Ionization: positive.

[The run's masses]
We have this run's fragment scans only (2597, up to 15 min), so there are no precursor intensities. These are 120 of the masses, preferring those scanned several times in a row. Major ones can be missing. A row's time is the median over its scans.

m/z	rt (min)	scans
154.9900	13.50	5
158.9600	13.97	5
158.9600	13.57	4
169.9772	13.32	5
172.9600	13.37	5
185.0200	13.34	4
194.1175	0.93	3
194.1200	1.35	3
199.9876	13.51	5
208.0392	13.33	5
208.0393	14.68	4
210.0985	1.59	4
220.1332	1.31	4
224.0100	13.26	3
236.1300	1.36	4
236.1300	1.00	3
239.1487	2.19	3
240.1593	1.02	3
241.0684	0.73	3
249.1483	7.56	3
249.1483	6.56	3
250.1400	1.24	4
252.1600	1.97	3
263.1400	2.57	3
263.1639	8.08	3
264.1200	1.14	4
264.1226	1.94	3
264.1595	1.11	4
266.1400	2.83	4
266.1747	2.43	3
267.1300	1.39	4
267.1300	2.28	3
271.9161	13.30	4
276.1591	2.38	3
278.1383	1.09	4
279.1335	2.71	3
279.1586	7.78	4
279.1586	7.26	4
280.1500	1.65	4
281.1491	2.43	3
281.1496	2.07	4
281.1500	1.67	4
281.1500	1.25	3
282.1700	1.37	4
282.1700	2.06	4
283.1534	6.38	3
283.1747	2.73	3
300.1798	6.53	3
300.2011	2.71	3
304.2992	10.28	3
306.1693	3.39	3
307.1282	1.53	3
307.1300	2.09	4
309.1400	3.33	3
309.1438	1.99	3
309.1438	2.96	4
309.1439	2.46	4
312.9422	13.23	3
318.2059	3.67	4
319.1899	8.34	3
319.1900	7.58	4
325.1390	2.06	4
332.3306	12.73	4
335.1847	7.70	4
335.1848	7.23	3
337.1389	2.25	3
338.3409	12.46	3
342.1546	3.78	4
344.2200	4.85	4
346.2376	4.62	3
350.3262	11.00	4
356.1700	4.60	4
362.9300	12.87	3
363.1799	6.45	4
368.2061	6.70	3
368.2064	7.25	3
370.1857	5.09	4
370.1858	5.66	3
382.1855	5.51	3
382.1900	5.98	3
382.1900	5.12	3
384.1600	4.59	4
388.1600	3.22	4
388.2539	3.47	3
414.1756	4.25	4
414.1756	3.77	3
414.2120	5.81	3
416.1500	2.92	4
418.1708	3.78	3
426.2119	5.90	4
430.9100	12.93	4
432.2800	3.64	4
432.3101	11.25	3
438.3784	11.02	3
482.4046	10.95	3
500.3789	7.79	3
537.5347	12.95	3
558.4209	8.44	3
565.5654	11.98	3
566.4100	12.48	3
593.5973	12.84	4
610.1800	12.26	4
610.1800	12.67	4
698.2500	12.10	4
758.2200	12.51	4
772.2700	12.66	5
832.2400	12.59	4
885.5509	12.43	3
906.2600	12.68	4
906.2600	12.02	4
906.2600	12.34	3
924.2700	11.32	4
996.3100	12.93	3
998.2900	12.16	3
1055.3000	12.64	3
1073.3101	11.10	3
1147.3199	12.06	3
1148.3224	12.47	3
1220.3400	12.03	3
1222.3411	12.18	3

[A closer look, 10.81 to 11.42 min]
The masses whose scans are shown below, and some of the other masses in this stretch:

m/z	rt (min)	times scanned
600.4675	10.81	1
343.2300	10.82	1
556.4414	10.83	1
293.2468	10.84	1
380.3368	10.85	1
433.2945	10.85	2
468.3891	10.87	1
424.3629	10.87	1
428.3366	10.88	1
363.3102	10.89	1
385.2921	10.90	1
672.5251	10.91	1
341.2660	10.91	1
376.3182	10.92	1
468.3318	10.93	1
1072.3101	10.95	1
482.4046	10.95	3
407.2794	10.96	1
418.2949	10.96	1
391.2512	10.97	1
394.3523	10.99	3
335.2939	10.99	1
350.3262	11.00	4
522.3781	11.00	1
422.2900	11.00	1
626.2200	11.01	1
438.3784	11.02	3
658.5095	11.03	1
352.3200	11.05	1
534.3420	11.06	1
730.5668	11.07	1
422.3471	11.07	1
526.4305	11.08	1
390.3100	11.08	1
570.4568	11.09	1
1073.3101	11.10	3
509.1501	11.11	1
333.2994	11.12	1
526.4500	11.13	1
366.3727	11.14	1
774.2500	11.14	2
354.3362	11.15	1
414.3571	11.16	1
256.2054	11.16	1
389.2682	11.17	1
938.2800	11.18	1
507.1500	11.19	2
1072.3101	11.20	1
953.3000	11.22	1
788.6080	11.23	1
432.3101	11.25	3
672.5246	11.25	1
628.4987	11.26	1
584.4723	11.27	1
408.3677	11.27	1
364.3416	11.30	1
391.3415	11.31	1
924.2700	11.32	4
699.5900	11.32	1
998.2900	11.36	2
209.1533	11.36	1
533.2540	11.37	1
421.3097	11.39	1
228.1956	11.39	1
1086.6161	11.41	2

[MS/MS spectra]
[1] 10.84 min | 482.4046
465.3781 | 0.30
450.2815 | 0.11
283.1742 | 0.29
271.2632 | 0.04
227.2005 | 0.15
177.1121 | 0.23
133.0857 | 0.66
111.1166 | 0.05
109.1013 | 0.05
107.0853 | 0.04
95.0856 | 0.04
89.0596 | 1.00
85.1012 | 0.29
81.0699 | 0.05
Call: Likely formula C25H52O7 ([M+NH4]+, ion C25H56NO7+). Confidence 0.95.
Assigned peaks: 81.0699 C6H9+; 85.1012 C6H13+; 95.0856 C7H11+; 107.0853 C8H11+; 109.1013 C8H13+; 111.1166 C8H15+; 227.2005 C14H27O2+; 283.1742 C12H27O7+; 465.3781 C25H53O7+ (loss of NH3)

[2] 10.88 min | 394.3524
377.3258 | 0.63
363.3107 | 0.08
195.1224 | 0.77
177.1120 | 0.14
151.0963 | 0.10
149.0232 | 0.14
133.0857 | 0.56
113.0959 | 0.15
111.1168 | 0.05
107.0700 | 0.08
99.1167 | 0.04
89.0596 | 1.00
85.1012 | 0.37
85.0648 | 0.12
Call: Likely formula C21H44O5 ([M+NH4]+, ion C21H48NO5+). Confidence 0.97.
Assigned peaks: 85.0648 C5H9O+; 85.1012 C6H13+; 99.1167 C7H15+; 107.0700 C4H11O3+; 111.1168 C8H15+; 113.0959 C7H13O+; 151.0963 C6H15O4+; 195.1224 C8H19O5+; 363.3107 C20H43O5+ (loss of CH5N); 377.3258 C21H45O5+ (loss of NH3)
Candidates for C21H44O5 [M+NH4]+, with the chance of each: 2-[2-[2-(2-tridecoxyethoxy)ethoxy]ethoxy]ethanol, CCCCCCCCCCCCCOCCOCCOCCOCCO: 0.39; 2-[2-[2-[2-(11-methyldodecoxy)ethoxy]ethoxy]ethoxy]ethanol, CC(C)CCCCCCCCCCOCCOCCOCCOCCO: 0.11; CCCCCCCCCC(C)CCOCCOCCOCCOCCO (in silico): 0.03; other: 0.47

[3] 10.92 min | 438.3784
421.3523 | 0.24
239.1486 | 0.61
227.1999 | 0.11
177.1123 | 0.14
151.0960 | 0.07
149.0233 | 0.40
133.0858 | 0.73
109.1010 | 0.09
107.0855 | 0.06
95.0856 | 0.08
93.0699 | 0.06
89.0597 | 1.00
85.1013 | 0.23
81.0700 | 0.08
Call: Likely formula C23H48O6 ([M+NH4]+, ion C23H52NO6+). Confidence 0.96.
Assigned peaks: 81.0700 C6H9+; 85.1013 C6H13+; 93.0699 C7H9+; 95.0856 C7H11+; 107.0855 C8H11+; 109.1010 C8H13+; 151.0960 C6H15O4+; 227.1999 C14H27O2+; 239.1486 C10H23O6+; 421.3523 C23H49O6+ (loss of NH3)
Candidates for C23H48O6 [M+NH4]+, with the chance of each: 2-[2-[2-[2-(2-tridecoxyethoxy)ethoxy]ethoxy]ethoxy]ethanol, CCCCCCCCCCCCCOCCOCCOCCOCCOCCO: 0.27; other: 0.73

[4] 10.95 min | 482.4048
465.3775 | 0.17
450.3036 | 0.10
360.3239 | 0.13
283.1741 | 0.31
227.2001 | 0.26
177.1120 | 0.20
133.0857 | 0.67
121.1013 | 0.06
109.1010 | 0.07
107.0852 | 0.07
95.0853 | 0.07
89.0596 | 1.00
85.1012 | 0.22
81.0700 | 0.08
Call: Likely formula C25H52O7 ([M+NH4]+, ion C25H56NO7+). Confidence 0.93.
Assigned peaks: 81.0700 C6H9+; 85.1012 C6H13+; 95.0853 C7H11+; 107.0852 C8H11+; 109.1010 C8H13+; 121.1013 C9H13+; 227.2001 C14H27O2+; 283.1741 C12H27O7+; 465.3775 C25H53O7+ (loss of NH3)

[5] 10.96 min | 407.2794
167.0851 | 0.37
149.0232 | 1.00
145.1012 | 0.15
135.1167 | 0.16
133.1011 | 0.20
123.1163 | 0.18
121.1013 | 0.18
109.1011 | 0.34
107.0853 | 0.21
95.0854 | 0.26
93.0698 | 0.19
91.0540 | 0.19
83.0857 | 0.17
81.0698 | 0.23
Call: The ion is C24H39O5+. Confidence 1.00.
Assigned peaks: 81.0698 C6H9+; 83.0857 C6H11+; 91.0540 C7H7+; 93.0698 C7H9+; 95.0854 C7H11+; 107.0853 C8H11+; 109.1011 C8H13+; 121.1013 C9H13+; 123.1163 C9H15+; 135.1167 C10H15+; 145.1012 C11H13+; 149.0232 C8H5O3+; 167.0851 C13H11+

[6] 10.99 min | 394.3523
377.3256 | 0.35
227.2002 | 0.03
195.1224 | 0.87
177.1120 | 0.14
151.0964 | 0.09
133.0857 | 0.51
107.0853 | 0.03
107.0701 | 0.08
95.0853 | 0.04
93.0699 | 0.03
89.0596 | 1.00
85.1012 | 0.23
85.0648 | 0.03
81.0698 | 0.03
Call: Likely formula C21H44O5 ([M+NH4]+, ion C21H48NO5+). Confidence 0.94.
Assigned peaks: 85.1012 C6H13+; 107.0701 C4H11O3+; 151.0964 C6H15O4+; 195.1224 C8H19O5+; 377.3256 C21H45O5+ (loss of NH3)
Candidates for C21H44O5 [M+NH4]+, with the chance of each: 2-[2-[2-(2-tridecoxyethoxy)ethoxy]ethoxy]ethanol, CCCCCCCCCCCCCOCCOCCOCCOCCO: 0.13; 2-[2-[2-(2-tridecan-7-yloxyethoxy)ethoxy]ethoxy]ethanol, CCCCCCC(CCCCCC)OCCOCCOCCOCCO: 0.06; CCCCCCCCCCCC(C)OCCOCCOCCOCCO (in silico): 0.04; other: 0.77

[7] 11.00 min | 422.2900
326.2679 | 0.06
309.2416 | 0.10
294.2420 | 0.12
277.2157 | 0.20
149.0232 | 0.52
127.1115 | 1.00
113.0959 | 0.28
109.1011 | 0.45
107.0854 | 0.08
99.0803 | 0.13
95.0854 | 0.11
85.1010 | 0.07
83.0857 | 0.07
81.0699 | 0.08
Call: Ion formula probably C24H40NO5+. Confidence 0.86.
Assigned peaks: 81.0699 C6H9+; 83.0857 C6H11+; 85.1010 C6H13+; 95.0854 C7H11+; 99.0803 C6H11O+; 107.0854 C8H11+; 109.1011 C8H13+; 113.0959 C7H13O+; 127.1115 C8H15O+; 149.0232 C8H5O3+; 277.2157 C18H29O2+; 294.2420 C18H32NO2+; 309.2416 C19H33O3+; 326.2679 C19H36NO3+ (loss of C5H4O2)

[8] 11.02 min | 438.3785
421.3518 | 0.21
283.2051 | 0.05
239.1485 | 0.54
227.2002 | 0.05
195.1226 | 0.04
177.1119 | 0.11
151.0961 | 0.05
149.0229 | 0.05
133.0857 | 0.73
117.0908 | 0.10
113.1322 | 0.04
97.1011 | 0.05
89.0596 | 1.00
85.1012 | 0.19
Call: Likely formula C23H48O6 ([M+NH4]+, ion C23H52NO6+). Confidence 0.97.
Assigned peaks: 85.1012 C6H13+; 97.1011 C7H13+; 113.1322 C8H17+; 117.0908 C6H13O2+; 151.0961 C6H15O4+; 195.1226 C8H19O5+; 227.2002 C14H27O2+; 239.1485 C10H23O6+; 421.3518 C23H49O6+ (loss of NH3)

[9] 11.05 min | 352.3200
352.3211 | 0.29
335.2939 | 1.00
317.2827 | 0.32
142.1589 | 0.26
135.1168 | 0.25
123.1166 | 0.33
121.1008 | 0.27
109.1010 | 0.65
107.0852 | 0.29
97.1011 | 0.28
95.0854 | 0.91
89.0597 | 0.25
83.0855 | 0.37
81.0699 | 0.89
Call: The ion is C22H42NO2+. Confidence 1.00.
Assigned peaks: 81.0699 C6H9+; 83.0855 C6H11+; 95.0854 C7H11+; 97.1011 C7H13+; 107.0852 C8H11+; 109.1010 C8H13+; 121.1008 C9H13+; 123.1166 C9H15+; 135.1168 C10H15+; 317.2827 C22H37O+ (loss of H2O + NH3); 335.2939 C22H39O2+ (loss of NH3); 352.3211 C22H42NO2+ (precursor)

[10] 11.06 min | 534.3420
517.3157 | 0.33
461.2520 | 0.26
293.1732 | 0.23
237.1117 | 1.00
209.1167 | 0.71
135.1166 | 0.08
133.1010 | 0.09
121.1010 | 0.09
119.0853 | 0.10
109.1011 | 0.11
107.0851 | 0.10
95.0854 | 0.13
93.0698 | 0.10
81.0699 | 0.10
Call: Likely formula C30H44O7 ([M+NH4]+, ion C30H48NO7+). Confidence 0.97.
Assigned peaks: 81.0699 C6H9+; 93.0698 C7H9+; 95.0854 C7H11+; 107.0851 C8H11+; 109.1011 C8H13+; 119.0853 C9H11+; 121.1010 C9H13+; 135.1166 C10H15+; 209.1167 C12H17O3+; 237.1117 C13H17O4+; 293.1732 C17H25O4+; 461.2520 C26H37O7+ (loss of C4H11N); 517.3157 C30H45O7+ (loss of NH3)

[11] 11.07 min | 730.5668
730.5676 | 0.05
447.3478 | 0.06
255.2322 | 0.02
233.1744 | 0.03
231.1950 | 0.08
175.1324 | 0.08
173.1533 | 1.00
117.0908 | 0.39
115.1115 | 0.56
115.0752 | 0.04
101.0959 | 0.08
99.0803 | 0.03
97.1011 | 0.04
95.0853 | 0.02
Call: Likely formula C37H76O12 ([M+NH4]+, ion C37H80NO12+). Confidence 0.91. Likely class: Organooxygen compounds.
Assigned peaks: 97.1011 C7H13+; 101.0959 C6H13O+; 115.0752 C6H11O2+; 115.1115 C7H15O+; 117.0908 C6H13O2+; 173.1533 C10H21O2+; 175.1324 C9H19O3+; 231.1950 C13H27O3+; 730.5676 C37H80NO12+ (precursor)
Candidates for C37H76O12 [M+NH4]+, with the chance of each: CCCCOCC(C)OCC(C)OCC(C)OCC(C)OCC(C)OCC(C)OCC(C)OCC(C)OCC(C)OCC(C)OCC(C)O: 0.38; CCCCOC(C)COC(C)COC(C)COC(C)COC(C)COC(C)COC(C)COC(C)COC(C)COC(C)COC(C)CO: 0.13; CCCCOCCCOCCCOCCCOCCCOCCCOCCCOCCCOCCCOCCCOCCCOCCCO: 0.03; other: 0.46

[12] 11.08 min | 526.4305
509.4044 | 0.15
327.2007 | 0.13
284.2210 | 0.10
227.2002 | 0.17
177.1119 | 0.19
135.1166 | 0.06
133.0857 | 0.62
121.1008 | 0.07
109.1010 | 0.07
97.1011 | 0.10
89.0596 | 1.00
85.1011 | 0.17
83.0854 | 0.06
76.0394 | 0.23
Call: The ion is C27H60NO8+. Confidence 0.98.
Assigned peaks: 83.0854 C6H11+; 85.1011 C6H13+; 97.1011 C7H13+; 109.1010 C8H13+; 121.1008 C9H13+; 135.1166 C10H15+; 227.2002 C14H27O2+; 284.2210 C16H30NO3+; 327.2007 C14H31O8+; 509.4044 C27H57O8+ (loss of NH3)

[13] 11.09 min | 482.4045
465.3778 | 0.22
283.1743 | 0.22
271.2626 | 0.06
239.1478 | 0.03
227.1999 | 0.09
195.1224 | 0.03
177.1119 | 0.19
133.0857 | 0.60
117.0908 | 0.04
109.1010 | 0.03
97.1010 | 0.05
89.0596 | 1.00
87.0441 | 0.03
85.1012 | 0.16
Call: Likely formula C25H52O7 ([M+NH4]+, ion C25H56NO7+). Confidence 0.98.
Assigned peaks: 85.1012 C6H13+; 97.1010 C7H13+; 117.0908 C6H13O2+; 227.1999 C14H27O2+; 283.1743 C12H27O7+; 465.3778 C25H53O7+ (loss of NH3)

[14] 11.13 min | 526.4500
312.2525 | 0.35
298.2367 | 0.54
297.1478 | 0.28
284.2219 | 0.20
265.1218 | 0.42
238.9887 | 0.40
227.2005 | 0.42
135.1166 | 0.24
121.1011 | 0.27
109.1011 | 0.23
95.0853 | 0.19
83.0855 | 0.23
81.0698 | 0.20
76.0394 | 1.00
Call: Low-mass fragments fit 135.1166 C10H15+, 121.1011 C9H13+, 109.1011 C8H13+, 95.0853 C7H11+, 83.0855 C6H11+, 81.0698 C6H9+, 76.0394 C2H6NO2+. Formula: undetermined. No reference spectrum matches.

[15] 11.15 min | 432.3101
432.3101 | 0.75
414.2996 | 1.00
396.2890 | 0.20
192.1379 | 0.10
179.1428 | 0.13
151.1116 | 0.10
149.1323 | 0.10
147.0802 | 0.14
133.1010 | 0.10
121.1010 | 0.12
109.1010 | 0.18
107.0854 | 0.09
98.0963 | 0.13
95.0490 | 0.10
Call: The ion is C26H42NO4+. Confidence 1.00.
Assigned peaks: 95.0490 C6H7O+; 98.0963 C6H12N+; 107.0854 C8H11+; 109.1010 C8H13+; 121.1010 C9H13+; 147.0802 C10H11O+; 149.1323 C11H17+; 151.1116 C10H15O+; 179.1428 C12H19O+; 192.1379 C12H18NO+; 396.2890 C26H38NO2+ (loss of 2 H2O); 414.2996 C26H40NO3+ (loss of H2O); 432.3101 C26H42NO4+ (precursor)

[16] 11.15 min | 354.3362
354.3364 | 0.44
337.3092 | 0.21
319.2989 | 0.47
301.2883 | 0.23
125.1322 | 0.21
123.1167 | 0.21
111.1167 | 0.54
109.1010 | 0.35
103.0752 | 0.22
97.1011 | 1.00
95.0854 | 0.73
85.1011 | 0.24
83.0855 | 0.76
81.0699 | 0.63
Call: The ion is C22H44NO2+. Confidence 0.96.
Assigned peaks: 81.0699 C6H9+; 83.0855 C6H11+; 85.1011 C6H13+; 95.0854 C7H11+; 97.1011 C7H13+; 103.0752 C5H11O2+; 109.1010 C8H13+; 111.1167 C8H15+; 123.1167 C9H15+; 125.1322 C9H17+; 301.2883 C22H37+ (loss of 2 H2O + NH3); 319.2989 C22H39O+ (loss of H2O + NH3); 337.3092 C22H41O2+ (loss of NH3); 354.3364 C22H44NO2+ (precursor)

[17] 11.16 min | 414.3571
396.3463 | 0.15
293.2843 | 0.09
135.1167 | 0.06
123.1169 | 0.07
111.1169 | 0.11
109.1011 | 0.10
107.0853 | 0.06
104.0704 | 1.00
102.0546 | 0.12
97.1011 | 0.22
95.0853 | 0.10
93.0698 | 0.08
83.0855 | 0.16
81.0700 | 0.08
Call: The ion is C24H48NO4+. Confidence 1.00.
Assigned peaks: 81.0700 C6H9+; 83.0855 C6H11+; 93.0698 C7H9+; 95.0853 C7H11+; 97.1011 C7H13+; 102.0546 C4H8NO2+; 104.0704 C4H10NO2+; 107.0853 C8H11+; 109.1011 C8H13+; 111.1169 C8H15+; 123.1169 C9H15+; 135.1167 C10H15+; 293.2843 C20H37O+; 396.3463 C24H46NO3+ (loss of H2O)

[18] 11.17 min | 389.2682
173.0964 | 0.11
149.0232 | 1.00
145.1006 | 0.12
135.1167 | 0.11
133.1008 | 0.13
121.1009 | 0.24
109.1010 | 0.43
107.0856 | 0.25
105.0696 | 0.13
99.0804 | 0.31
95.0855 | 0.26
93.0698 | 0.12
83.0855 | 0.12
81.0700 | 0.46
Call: Ion formula probably C24H37O4+. This ion alone may not settle the call. Confidence 0.61.
Assigned peaks: 81.0700 C6H9+; 83.0855 C6H11+; 93.0698 C7H9+; 95.0855 C7H11+; 99.0804 C6H11O+; 105.0696 C8H9+; 107.0856 C8H11+; 109.1010 C8H13+; 121.1009 C9H13+; 135.1167 C10H15+; 145.1006 C11H13+; 149.0232 C8H5O3+; 173.0964 C12H13O+

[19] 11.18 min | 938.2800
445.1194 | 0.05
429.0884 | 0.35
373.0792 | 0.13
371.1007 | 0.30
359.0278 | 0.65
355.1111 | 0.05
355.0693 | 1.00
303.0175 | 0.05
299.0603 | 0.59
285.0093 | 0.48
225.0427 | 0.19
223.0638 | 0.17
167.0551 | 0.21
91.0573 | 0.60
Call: Likely siloxane background ion. Confidence 0.95.

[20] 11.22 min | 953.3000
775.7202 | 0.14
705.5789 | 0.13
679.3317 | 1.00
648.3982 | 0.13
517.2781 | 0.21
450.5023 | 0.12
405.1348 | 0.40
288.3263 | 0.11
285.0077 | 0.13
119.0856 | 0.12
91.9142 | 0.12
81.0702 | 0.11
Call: Low-mass fragments fit 119.0856 C9H11+, 81.0702 C6H9+. Formula: undetermined. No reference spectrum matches.

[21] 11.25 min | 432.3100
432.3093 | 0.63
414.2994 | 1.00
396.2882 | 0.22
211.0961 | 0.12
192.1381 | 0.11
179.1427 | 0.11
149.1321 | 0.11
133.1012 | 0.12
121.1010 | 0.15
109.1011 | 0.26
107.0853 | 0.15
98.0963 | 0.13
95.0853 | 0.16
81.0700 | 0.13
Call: The ion is C26H42NO4+. Confidence 1.00.
Assigned peaks: 81.0700 C6H9+; 95.0853 C7H11+; 98.0963 C6H12N+; 107.0853 C8H11+; 109.1011 C8H13+; 121.1010 C9H13+; 149.1321 C11H17+; 179.1427 C12H19O+; 192.1381 C12H18NO+; 211.0961 C11H15O4+; 396.2882 C26H38NO2+ (loss of 2 H2O); 414.2994 C26H40NO3+ (loss of H2O); 432.3093 C26H42NO4+ (precursor)

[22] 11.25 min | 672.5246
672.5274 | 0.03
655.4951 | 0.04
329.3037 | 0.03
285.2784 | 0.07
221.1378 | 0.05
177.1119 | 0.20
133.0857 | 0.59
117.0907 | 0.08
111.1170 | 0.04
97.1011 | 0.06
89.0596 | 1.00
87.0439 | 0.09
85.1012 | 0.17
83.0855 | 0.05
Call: Likely formula C34H70O11 ([M+NH4]+, ion C34H74NO11+). Confidence 0.98. Likely class: Organooxygen compounds.
Assigned peaks: 83.0855 C6H11+; 85.1012 C6H13+; 87.0439 C4H7O2+; 89.0596 C4H9O2+; 97.1011 C7H13+; 117.0907 C6H13O2+; 177.1119 C8H17O4+; 221.1378 C10H21O5+; 285.2784 C18H37O2+; 672.5274 C34H74NO11+ (precursor)
Candidates for C34H70O11 [M+NH4]+, with the chance of each: CCCCCCCCCCCCCCOCCOCCOCCOCCOCCOCCOCCOCCOCCOCCO: 0.50; other: 0.50

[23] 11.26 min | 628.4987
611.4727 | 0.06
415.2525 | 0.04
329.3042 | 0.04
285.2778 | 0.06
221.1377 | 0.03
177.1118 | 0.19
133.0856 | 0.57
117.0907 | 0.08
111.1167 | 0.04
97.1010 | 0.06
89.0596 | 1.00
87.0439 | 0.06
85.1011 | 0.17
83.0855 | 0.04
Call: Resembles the [M+NH4]+ spectrum of Polidocanol (CCCCCCCCCCCCOCCOCCOCCOCCOCCOCCOCCOCCOCCO, m/z 600.4681); the precursor differs by +C2H4. Likely C32H66O10, observed as [M+NH4]+. Likely change: C2H4 more (chain two carbons longer, or two methyls). Treat the relationship as a lead only.
Assigned peaks: 83.0855 C6H11+; 85.1011 C6H13+; 87.0439 C4H7O2+; 89.0596 C4H9O2+; 97.1010 C7H13+; 111.1167 C8H15+; 117.0907 C6H13O2+; 177.1118 C8H17O4+; 221.1377 C10H21O5+; 285.2778 C18H37O2+; 329.3042 C20H41O3+; 415.2525 C18H39O10+; 611.4727 C32H67O10+ (loss of NH3)

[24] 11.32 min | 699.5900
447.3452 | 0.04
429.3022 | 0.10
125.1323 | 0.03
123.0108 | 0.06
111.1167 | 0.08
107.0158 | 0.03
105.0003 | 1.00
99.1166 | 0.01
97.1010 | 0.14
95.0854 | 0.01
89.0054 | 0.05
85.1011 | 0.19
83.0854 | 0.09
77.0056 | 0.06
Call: Low-mass fragments fit 111.1167 C8H15+, 97.1010 C7H13+, 85.1011 C6H13+, 83.0854 C6H11+. Formula: undetermined. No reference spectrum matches.

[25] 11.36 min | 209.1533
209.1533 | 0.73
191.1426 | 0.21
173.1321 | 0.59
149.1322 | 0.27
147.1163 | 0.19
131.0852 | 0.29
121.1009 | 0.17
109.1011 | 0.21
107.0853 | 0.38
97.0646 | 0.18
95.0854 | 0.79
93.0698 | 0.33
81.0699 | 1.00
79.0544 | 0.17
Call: The ion is C13H21O2+. Confidence 1.00.
Assigned peaks: 79.0544 C6H7+; 81.0699 C6H9+; 93.0698 C7H9+; 95.0854 C7H11+; 97.0646 C6H9O+; 107.0853 C8H11+; 109.1011 C8H13+; 121.1009 C9H13+ (loss of C4H8O2); 131.0852 C10H11+; 147.1163 C11H15+ (loss of C2H6O2); 149.1322 C11H17+ (loss of C2H4O2); 173.1321 C13H17+ (loss of 2 H2O); 191.1426 C13H19O+ (loss of H2O); 209.1533 C13H21O2+ (precursor)

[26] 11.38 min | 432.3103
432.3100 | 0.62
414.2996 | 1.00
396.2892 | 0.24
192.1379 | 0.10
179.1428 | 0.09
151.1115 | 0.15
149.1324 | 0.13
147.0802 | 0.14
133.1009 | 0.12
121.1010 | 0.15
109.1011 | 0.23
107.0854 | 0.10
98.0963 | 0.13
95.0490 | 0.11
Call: The ion is C26H42NO4+. Confidence 1.00.
Assigned peaks: 95.0490 C6H7O+; 98.0963 C6H12N+; 107.0854 C8H11+; 109.1011 C8H13+; 121.1010 C9H13+; 147.0802 C10H11O+; 149.1324 C11H17+; 151.1115 C10H15O+; 179.1428 C12H19O+; 192.1379 C12H18NO+; 396.2892 C26H38NO2+ (loss of 2 H2O); 414.2996 C26H40NO3+ (loss of H2O); 432.3100 C26H42NO4+ (precursor)

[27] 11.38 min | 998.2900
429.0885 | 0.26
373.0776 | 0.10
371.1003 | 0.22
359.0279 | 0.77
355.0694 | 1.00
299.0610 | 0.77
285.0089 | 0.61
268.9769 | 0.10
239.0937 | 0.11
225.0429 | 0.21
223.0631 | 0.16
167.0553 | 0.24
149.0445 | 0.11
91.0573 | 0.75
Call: Likely siloxane background ion. Confidence 0.95.

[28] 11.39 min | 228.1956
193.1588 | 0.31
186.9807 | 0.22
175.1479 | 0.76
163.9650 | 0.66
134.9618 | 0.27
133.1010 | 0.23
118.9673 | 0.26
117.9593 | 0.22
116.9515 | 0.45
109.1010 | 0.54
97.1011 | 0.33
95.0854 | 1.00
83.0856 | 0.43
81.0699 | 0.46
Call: The ion is C13H26NO2+. Confidence 0.99.
Assigned peaks: 81.0699 C6H9+; 83.0856 C6H11+; 95.0854 C7H11+; 97.1011 C7H13+; 109.1010 C8H13+; 175.1479 C13H19+ (loss of 2 H2O + NH3); 193.1588 C13H21O+ (loss of H2O + NH3)

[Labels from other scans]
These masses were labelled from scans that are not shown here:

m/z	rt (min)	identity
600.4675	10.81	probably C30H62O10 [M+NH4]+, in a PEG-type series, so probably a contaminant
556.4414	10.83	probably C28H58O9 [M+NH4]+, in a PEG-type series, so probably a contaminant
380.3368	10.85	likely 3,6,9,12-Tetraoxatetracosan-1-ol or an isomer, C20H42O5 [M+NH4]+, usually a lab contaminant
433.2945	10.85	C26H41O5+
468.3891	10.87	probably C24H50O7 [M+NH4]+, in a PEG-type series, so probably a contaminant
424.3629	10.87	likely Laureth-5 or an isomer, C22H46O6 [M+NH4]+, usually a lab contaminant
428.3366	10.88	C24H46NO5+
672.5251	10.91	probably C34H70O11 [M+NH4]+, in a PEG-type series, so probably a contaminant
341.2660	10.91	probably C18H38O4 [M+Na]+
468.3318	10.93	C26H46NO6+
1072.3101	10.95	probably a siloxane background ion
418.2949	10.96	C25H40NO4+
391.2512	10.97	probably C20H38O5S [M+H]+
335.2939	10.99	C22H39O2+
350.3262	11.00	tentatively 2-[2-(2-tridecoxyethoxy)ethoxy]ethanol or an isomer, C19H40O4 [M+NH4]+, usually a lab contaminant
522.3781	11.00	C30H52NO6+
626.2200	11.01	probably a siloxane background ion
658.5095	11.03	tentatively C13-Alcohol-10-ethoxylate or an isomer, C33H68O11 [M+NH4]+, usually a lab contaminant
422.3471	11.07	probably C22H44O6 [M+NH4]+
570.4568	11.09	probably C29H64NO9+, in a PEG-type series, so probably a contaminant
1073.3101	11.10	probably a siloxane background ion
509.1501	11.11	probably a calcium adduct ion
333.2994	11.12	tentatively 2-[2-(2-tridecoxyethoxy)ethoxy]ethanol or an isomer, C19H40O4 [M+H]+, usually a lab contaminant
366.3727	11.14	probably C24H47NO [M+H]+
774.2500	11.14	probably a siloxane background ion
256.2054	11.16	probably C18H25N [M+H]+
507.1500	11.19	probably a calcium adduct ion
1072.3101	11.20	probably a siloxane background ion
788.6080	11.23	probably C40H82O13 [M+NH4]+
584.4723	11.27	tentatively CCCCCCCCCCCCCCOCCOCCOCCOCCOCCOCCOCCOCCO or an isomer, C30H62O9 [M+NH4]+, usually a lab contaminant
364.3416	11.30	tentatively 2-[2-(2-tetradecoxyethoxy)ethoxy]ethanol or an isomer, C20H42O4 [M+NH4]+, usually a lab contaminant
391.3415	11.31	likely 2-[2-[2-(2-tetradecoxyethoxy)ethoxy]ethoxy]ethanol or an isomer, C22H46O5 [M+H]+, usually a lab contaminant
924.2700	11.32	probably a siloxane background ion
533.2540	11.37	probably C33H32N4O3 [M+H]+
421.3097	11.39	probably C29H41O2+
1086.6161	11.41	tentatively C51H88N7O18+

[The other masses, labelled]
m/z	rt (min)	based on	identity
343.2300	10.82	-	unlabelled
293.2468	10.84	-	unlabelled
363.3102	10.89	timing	probably [M+H]+ of the molecule that gives 380.3368 (likely 3,6,9,12-Tetraoxatetracosan-1-ol or an isomer), usually a lab contaminant
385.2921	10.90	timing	probably [M+Na]+ of the molecule that gives 380.3368 (likely 3,6,9,12-Tetraoxatetracosan-1-ol or an isomer), usually a lab contaminant
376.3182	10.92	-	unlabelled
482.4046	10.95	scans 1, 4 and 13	probably C25H52O7 [M+NH4]+, in a PEG-type series, so probably a contaminant
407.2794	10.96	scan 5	C24H39O5+
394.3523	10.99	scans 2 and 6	probably C21H44O5 [M+NH4]+, in a PEG-type series, so probably a contaminant
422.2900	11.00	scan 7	tentatively C24H40NO5+
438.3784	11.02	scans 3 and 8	probably C23H48O6 [M+NH4]+, in a PEG-type series, so probably a contaminant
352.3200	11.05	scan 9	C22H42NO2+
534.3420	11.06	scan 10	probably C30H44O7 [M+NH4]+
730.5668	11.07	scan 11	probably C37H76O12 [M+NH4]+, in a PEG-type series, so probably a contaminant
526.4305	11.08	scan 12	C27H60NO8+, in a PEG-type series, so probably a contaminant
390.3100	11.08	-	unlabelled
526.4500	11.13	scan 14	unlabelled
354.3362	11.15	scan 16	C22H44NO2+
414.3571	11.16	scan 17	C24H48NO4+
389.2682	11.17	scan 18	tentatively C24H37O4+
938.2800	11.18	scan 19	probably a siloxane background ion
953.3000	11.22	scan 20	unlabelled
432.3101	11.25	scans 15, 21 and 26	C26H42NO4+
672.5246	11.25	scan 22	probably C34H70O11 [M+NH4]+, in a PEG-type series, so probably a contaminant
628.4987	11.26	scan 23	probably C32H66O10 [M+NH4]+, in a PEG-type series, so probably a contaminant
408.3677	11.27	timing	probably [M+NH4]+ of the molecule that gives 391.3415 (C22H46O5), usually a lab contaminant
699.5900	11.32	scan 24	unlabelled
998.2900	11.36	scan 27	probably a siloxane background ion
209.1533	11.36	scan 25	C13H21O2+
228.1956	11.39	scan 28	C13H26NO2+

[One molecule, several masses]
- At 10.85 min, 3 masses probably come from one molecule, likely 3,6,9,12-Tetraoxatetracosan-1-ol or an isomer (C20H42O5), usually a lab contaminant: 380.3368 [M+NH4]+, 363.3102 [M+H]+ and 385.2921 [M+Na]+.
- At 11.31 min, 2 masses probably come from one molecule, likely 2-[2-[2-(2-tetradecoxyethoxy)ethoxy]ethoxy]ethanol or an isomer (C22H46O5), usually a lab contaminant: 391.3415 [M+H]+ and 408.3677 [M+NH4]+.